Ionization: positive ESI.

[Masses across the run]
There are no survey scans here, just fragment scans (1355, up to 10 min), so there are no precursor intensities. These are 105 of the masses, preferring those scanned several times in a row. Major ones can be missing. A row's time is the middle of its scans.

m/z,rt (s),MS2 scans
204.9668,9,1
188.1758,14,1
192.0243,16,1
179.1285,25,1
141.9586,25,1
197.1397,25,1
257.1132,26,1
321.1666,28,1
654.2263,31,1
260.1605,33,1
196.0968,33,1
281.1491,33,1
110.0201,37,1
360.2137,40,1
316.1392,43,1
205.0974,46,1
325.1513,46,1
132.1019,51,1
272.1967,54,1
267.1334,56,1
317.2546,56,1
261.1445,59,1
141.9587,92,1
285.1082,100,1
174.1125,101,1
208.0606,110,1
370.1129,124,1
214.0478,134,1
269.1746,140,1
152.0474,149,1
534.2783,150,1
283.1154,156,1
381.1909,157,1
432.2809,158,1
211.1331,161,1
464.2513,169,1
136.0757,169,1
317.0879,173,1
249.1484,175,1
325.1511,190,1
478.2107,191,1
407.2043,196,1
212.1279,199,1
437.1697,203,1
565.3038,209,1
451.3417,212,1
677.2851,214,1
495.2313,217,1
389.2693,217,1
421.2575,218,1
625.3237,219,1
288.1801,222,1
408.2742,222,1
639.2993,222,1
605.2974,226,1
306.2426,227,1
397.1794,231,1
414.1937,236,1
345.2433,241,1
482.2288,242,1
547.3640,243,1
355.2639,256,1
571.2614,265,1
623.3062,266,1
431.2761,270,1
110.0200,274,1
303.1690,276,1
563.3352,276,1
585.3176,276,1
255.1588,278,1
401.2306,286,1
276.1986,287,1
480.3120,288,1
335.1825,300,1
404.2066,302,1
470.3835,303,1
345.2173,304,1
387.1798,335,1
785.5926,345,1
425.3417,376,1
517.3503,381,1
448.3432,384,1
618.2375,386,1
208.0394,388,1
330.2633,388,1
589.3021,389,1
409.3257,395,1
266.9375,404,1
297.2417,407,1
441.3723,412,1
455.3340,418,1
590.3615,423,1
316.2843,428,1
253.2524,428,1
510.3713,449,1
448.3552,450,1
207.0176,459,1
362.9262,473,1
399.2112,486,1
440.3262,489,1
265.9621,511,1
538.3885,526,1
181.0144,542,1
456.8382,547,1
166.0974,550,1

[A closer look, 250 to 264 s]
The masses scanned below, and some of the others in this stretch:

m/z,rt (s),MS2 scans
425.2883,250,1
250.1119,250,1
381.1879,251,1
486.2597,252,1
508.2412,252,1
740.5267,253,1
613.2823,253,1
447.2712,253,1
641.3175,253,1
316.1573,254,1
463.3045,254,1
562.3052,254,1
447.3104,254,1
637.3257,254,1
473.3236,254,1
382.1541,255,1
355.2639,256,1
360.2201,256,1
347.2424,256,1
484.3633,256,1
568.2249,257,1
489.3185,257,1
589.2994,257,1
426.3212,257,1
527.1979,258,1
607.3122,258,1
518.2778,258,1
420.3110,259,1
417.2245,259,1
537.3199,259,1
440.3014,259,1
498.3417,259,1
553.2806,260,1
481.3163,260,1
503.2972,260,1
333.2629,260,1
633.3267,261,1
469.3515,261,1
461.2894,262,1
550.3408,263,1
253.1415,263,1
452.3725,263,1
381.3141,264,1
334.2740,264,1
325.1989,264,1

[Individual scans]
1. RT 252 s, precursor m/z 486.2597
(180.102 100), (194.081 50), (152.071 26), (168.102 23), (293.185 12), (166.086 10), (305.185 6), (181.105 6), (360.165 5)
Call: Ion C26H36N3O6+, likely [M+H]+ of C26H35N3O6; structure open. (p = 0.81).
Chance of each structure for C26H35N3O6 [M+H]+:
CCC1C(=O)NC(Cc2[nH]c(Cc3[nH]c(C=O)c(C)c3CCC(=O)O)c(CCC(=O)O)c2C)C1C (in silico), p=0.12
other, p=0.88

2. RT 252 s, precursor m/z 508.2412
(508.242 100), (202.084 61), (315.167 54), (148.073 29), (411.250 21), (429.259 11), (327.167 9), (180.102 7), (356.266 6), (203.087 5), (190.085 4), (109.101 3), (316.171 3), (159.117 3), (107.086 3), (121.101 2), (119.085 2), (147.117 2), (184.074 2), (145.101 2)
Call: Comes out with scan 1, and together they fit one molecule, C26H35N3O6, as [M+H]+ there and [M+Na]+ here. The ion is then C26H35N3NaO6+.

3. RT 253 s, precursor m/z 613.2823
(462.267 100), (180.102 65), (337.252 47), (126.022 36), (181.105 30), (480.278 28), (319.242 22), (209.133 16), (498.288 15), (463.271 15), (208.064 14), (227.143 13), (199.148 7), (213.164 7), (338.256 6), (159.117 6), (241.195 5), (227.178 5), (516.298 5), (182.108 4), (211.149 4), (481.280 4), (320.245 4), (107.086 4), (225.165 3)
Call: [M+NH4]+ of C26H45NO10S2; a weak lead is 3-Sulfocholyltaurine, CC(CCC(=O)NCCS(=O)(=O)O)C1CCC2C3C(O)CC4CC(OS(=O)(=O)O)CCC4(C)C3CC(O)C12C or something close to it. (p = 0.51).
Chance of each structure for C26H45NO10S2 [M+NH4]+:
3-Sulfocholyltaurine, CC(CCC(=O)NCCS(=O)(=O)O)C1CCC2C3C(O)CC4CC(OS(=O)(=O)O)CCC4(C)C3CC(O)C12C, p=0.13
CC(CCC(=O)NCCS(=O)(=O)O)C1CCC2C3C(OS(=O)(=O)O)CC4CC(O)CCC4(C)C3CC(O)C12C, p=0.06
CC(CCC(=O)NCCS(=O)(=O)O)C1CCC2C3C(OS(=O)(=O)O)C(O)C4CC(O)CCC4(C)C3CCC12C, p=0.04
other, p=0.77

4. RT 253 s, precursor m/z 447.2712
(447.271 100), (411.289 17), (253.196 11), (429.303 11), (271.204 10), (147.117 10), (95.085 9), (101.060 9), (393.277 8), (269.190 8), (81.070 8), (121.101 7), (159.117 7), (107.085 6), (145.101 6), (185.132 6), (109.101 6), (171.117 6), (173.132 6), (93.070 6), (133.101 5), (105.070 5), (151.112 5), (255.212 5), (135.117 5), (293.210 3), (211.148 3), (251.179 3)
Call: Ion C24H40NaO6+, likely [M+Na]+ of C24H40O6; structure open. (p = 0.91)

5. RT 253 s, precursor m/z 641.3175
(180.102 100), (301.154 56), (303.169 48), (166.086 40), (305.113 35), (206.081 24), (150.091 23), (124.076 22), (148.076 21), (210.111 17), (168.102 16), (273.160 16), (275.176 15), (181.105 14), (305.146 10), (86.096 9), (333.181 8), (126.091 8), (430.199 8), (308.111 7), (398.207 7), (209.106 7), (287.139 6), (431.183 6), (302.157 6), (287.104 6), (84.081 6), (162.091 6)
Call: Small ions: 86.096 C5H12N+, 84.081 C5H10N+.

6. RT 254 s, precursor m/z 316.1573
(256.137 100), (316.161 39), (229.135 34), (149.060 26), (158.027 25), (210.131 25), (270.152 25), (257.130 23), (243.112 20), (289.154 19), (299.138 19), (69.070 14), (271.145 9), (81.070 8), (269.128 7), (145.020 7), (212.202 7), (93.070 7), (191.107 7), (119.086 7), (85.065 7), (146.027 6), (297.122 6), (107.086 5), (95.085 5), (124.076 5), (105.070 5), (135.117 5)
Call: Neutral losses: CH2O2 to 270.152, C2H4O2 to 256.137. Small ions: 119.086 C9H11+, 107.086 C8H11+, 93.070 C7H9+, 81.070 C6H9+, 69.070 C5H9+.

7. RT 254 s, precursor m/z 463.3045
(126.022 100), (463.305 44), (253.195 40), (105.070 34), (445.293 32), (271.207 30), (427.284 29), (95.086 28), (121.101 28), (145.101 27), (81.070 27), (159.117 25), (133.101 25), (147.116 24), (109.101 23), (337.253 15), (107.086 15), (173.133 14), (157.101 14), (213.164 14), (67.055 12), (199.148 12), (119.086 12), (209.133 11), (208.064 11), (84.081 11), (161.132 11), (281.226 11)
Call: Neutral losses: H2O to 445.293, 2 H2O to 427.284. Small ions: 145.101 C11H13+, 121.101 C9H13+, 105.070 C8H9+, 95.086 C7H11+, 81.070 C6H9+.

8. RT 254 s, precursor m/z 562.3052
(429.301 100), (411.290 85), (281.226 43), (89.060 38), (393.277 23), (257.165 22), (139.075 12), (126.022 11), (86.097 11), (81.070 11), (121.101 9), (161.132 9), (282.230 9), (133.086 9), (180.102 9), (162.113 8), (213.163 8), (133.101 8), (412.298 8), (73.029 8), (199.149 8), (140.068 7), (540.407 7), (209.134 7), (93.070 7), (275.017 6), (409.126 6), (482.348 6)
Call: Tentative composition C27H48NO9S+. This scan alone may not settle the call.

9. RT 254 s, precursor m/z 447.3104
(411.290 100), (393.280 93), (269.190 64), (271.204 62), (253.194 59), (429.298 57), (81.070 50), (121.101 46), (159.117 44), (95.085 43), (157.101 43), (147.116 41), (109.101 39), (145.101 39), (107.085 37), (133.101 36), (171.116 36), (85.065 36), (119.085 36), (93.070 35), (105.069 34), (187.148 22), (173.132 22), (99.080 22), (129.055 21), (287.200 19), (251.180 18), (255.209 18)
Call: Ion formula C27H43O5+; adduct and structure open. (p = 1.00)

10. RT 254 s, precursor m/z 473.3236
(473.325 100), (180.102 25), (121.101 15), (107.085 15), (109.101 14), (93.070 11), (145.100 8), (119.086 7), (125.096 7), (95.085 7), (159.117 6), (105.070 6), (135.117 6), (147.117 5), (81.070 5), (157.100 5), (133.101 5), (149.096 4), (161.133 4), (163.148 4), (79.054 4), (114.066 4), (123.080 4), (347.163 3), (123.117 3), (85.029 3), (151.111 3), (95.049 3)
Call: Ion C27H46NaO5+, likely [M+Na]+ of C27H46O5; structure open. This scan alone may not settle the call. (p = 0.81)

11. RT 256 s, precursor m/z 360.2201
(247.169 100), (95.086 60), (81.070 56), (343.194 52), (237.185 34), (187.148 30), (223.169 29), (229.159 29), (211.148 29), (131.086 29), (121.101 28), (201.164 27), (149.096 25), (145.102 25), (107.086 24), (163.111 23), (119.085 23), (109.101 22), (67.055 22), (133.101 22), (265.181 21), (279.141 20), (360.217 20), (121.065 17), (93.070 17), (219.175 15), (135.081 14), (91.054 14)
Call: Tentative composition C18H34NO4S+. (p = 0.76)

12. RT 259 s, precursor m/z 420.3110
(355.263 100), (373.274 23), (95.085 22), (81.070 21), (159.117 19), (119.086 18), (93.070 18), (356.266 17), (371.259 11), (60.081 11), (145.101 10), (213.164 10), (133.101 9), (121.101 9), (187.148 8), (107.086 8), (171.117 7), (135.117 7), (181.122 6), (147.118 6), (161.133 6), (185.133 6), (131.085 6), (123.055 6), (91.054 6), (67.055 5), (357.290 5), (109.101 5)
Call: Ion formula C25H42NO4+; adduct and structure open. (p = 0.99)

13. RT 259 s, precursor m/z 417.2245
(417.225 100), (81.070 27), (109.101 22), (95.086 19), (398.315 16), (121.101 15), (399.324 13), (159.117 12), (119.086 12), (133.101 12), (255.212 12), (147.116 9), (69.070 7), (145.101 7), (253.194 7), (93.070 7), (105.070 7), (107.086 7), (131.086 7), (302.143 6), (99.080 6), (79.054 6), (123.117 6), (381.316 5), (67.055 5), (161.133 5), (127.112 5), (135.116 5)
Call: Tentative composition C22H34NaO6+. (p = 0.70)

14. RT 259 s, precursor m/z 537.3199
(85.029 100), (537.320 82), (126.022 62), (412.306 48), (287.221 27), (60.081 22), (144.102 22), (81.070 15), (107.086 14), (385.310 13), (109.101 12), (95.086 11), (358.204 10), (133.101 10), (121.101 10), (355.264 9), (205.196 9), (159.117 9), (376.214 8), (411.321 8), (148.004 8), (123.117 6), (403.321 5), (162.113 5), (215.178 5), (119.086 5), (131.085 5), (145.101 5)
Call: Ion C25H49N2O8S+, likely [M+H]+ of C25H48N2O8S; structure open. (p = 0.96).
Chance of each structure for C25H48N2O8S [M+H]+:
C[N+](C)(C)CC(CC(=O)[O-])OC(=O)CCCCCCCCCCCCCCC(=O)NCCS(=O)(=O)O (in silico), p=0.21
other, p=0.79

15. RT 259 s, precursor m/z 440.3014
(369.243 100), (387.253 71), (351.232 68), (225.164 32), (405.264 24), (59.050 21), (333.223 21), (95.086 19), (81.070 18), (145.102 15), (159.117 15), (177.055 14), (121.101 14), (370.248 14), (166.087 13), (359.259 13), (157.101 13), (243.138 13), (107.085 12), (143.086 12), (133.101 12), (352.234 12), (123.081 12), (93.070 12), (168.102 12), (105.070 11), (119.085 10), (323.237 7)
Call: Ion C24H42NO6+, likely [M+NH4]+ of C24H38O6; structure open. (p = 0.98).
Chance of each structure for C24H38O6 [M+NH4]+:
CC(CCC(=O)O)C1CCC2C3C(O)CC4CC(O)CCC4(C)C3C(O)C(=O)C12C, p=0.08
CC(CCC(=O)O)C1CCC2C3C(O)C(=O)C4CC(O)CCC4(C)C3CC(O)C12C, p=0.05
CC(CCC(=O)O)C1CCC2C3C(O)CC4CC(O)CCC4(C)C3CC(=O)OC12C, p=0.03
other, p=0.84

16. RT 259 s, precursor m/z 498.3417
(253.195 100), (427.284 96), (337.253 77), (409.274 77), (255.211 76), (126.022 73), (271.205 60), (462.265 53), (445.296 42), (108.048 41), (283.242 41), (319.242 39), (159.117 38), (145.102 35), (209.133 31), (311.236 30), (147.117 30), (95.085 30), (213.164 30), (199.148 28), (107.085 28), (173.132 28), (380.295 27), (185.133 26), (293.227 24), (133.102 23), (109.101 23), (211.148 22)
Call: Ion formula C27H48NO7+; adduct and structure open. (p = 0.92)

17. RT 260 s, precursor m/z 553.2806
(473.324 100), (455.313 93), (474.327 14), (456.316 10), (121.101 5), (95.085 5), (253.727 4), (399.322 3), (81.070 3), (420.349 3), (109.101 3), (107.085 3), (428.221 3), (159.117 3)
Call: Ion C27H46NaO8S+, likely [M+Na]+ of C27H46O8S; structure open. (p = 0.98) Likely class: Steroids and steroid derivatives.

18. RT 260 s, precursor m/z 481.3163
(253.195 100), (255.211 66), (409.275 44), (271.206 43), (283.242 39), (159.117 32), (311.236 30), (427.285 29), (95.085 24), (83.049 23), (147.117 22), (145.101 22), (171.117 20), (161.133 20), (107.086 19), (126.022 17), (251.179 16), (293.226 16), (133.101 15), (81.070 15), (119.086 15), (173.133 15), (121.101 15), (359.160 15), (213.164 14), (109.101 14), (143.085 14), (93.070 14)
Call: Neutral losses: 3 H2O to 427.285. Ion C27H45O7+, likely [M+H]+ of C27H44O7; structure open. (p = 0.82)

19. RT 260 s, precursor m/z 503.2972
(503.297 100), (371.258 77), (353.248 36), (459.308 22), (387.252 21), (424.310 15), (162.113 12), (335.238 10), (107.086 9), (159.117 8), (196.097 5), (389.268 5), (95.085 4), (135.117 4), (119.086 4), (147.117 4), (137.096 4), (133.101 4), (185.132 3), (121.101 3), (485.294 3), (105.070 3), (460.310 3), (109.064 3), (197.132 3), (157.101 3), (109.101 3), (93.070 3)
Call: Appears at about the same time as scan 18, and together they fit one molecule, C27H44O7, as [M+H]+ there and [M+Na]+ here. So this ion is probably C27H44NaO7+.

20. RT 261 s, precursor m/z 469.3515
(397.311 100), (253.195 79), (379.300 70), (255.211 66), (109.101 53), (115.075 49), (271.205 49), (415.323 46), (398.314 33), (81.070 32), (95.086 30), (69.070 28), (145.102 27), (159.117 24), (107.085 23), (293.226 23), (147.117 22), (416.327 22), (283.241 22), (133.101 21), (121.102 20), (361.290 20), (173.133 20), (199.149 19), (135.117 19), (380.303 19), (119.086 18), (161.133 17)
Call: Ion C27H49O6+, likely [M+H]+ of C27H48O6; structure open. (p = 0.89)

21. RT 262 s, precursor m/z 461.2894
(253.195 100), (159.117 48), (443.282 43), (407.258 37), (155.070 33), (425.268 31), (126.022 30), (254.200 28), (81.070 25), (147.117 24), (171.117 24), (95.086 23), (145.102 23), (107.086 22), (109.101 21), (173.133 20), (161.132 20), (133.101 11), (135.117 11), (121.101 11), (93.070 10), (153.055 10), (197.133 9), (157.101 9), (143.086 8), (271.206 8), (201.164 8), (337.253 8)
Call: Ion formula C27H41O6+; adduct and structure open. (p = 0.99)

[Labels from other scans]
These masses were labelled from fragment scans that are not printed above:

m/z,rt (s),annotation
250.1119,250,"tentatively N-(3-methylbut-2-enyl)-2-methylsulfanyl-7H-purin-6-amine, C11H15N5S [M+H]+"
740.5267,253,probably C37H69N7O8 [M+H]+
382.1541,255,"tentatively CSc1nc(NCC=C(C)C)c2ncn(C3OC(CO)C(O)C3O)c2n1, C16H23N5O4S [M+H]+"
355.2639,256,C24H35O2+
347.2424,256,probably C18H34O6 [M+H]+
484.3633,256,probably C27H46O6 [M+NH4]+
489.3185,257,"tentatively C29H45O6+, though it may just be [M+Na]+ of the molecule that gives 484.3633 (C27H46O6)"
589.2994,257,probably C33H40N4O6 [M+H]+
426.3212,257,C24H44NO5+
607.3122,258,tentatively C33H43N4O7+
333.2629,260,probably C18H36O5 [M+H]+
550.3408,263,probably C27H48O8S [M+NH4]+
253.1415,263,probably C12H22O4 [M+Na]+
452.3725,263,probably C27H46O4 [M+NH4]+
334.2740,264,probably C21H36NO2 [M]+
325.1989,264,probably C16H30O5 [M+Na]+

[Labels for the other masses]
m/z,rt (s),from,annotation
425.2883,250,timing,probably [M+H]+ of the molecule that gives 447.2712 (C24H40O6)
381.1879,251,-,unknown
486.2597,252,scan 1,probably C26H35N3O6 [M+H]+
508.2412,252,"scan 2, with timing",probably [M+Na]+ of the molecule that gives 486.2597 (C26H35N3O6)
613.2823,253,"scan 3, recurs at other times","tentatively 3-Sulfocholyltaurine or an isomer, C26H45NO10S2 [M+NH4]+ (perhaps background, or a peak's tail)"
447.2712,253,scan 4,probably C24H40O6 [M+Na]+
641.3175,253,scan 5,unknown
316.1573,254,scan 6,unknown
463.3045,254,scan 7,unknown
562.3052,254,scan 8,tentatively C27H48NO9S+
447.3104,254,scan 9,C27H43O5+
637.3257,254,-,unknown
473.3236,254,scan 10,probably C27H46O5 [M+Na]+
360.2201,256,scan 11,tentatively C18H34NO4S+
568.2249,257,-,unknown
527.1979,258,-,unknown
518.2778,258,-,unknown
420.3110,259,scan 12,C25H42NO4+
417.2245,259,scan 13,tentatively C22H34NaO6+
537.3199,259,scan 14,probably C25H48N2O8S [M+H]+
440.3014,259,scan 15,probably C24H38O6 [M+NH4]+
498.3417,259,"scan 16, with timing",probably [M+NH4]+ of the molecule that gives 481.3163 (C27H44O7)
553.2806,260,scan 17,probably C27H46O8S [M+Na]+
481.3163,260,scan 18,probably C27H44O7 [M+H]+
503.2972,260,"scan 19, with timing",probably [M+Na]+ of the molecule that gives 481.3163 (C27H44O7)
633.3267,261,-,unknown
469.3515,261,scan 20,probably C27H48O6 [M+H]+
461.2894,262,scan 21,C27H41O6+
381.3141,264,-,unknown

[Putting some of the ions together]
- At 252 s, 2 masses probably come from one molecule, C26H35N3O6: 486.2597 [M+H]+ and 508.2412 [M+Na]+.
- At 253 s, 2 masses probably come from one molecule, C24H40O6: 447.2712 [M+Na]+ and 425.2883 [M+H]+.
- At 260 s, 3 masses probably come from one molecule, C27H44O7: 481.3163 [M+H]+, 503.2972 [M+Na]+ and 498.3417 [M+NH4]+.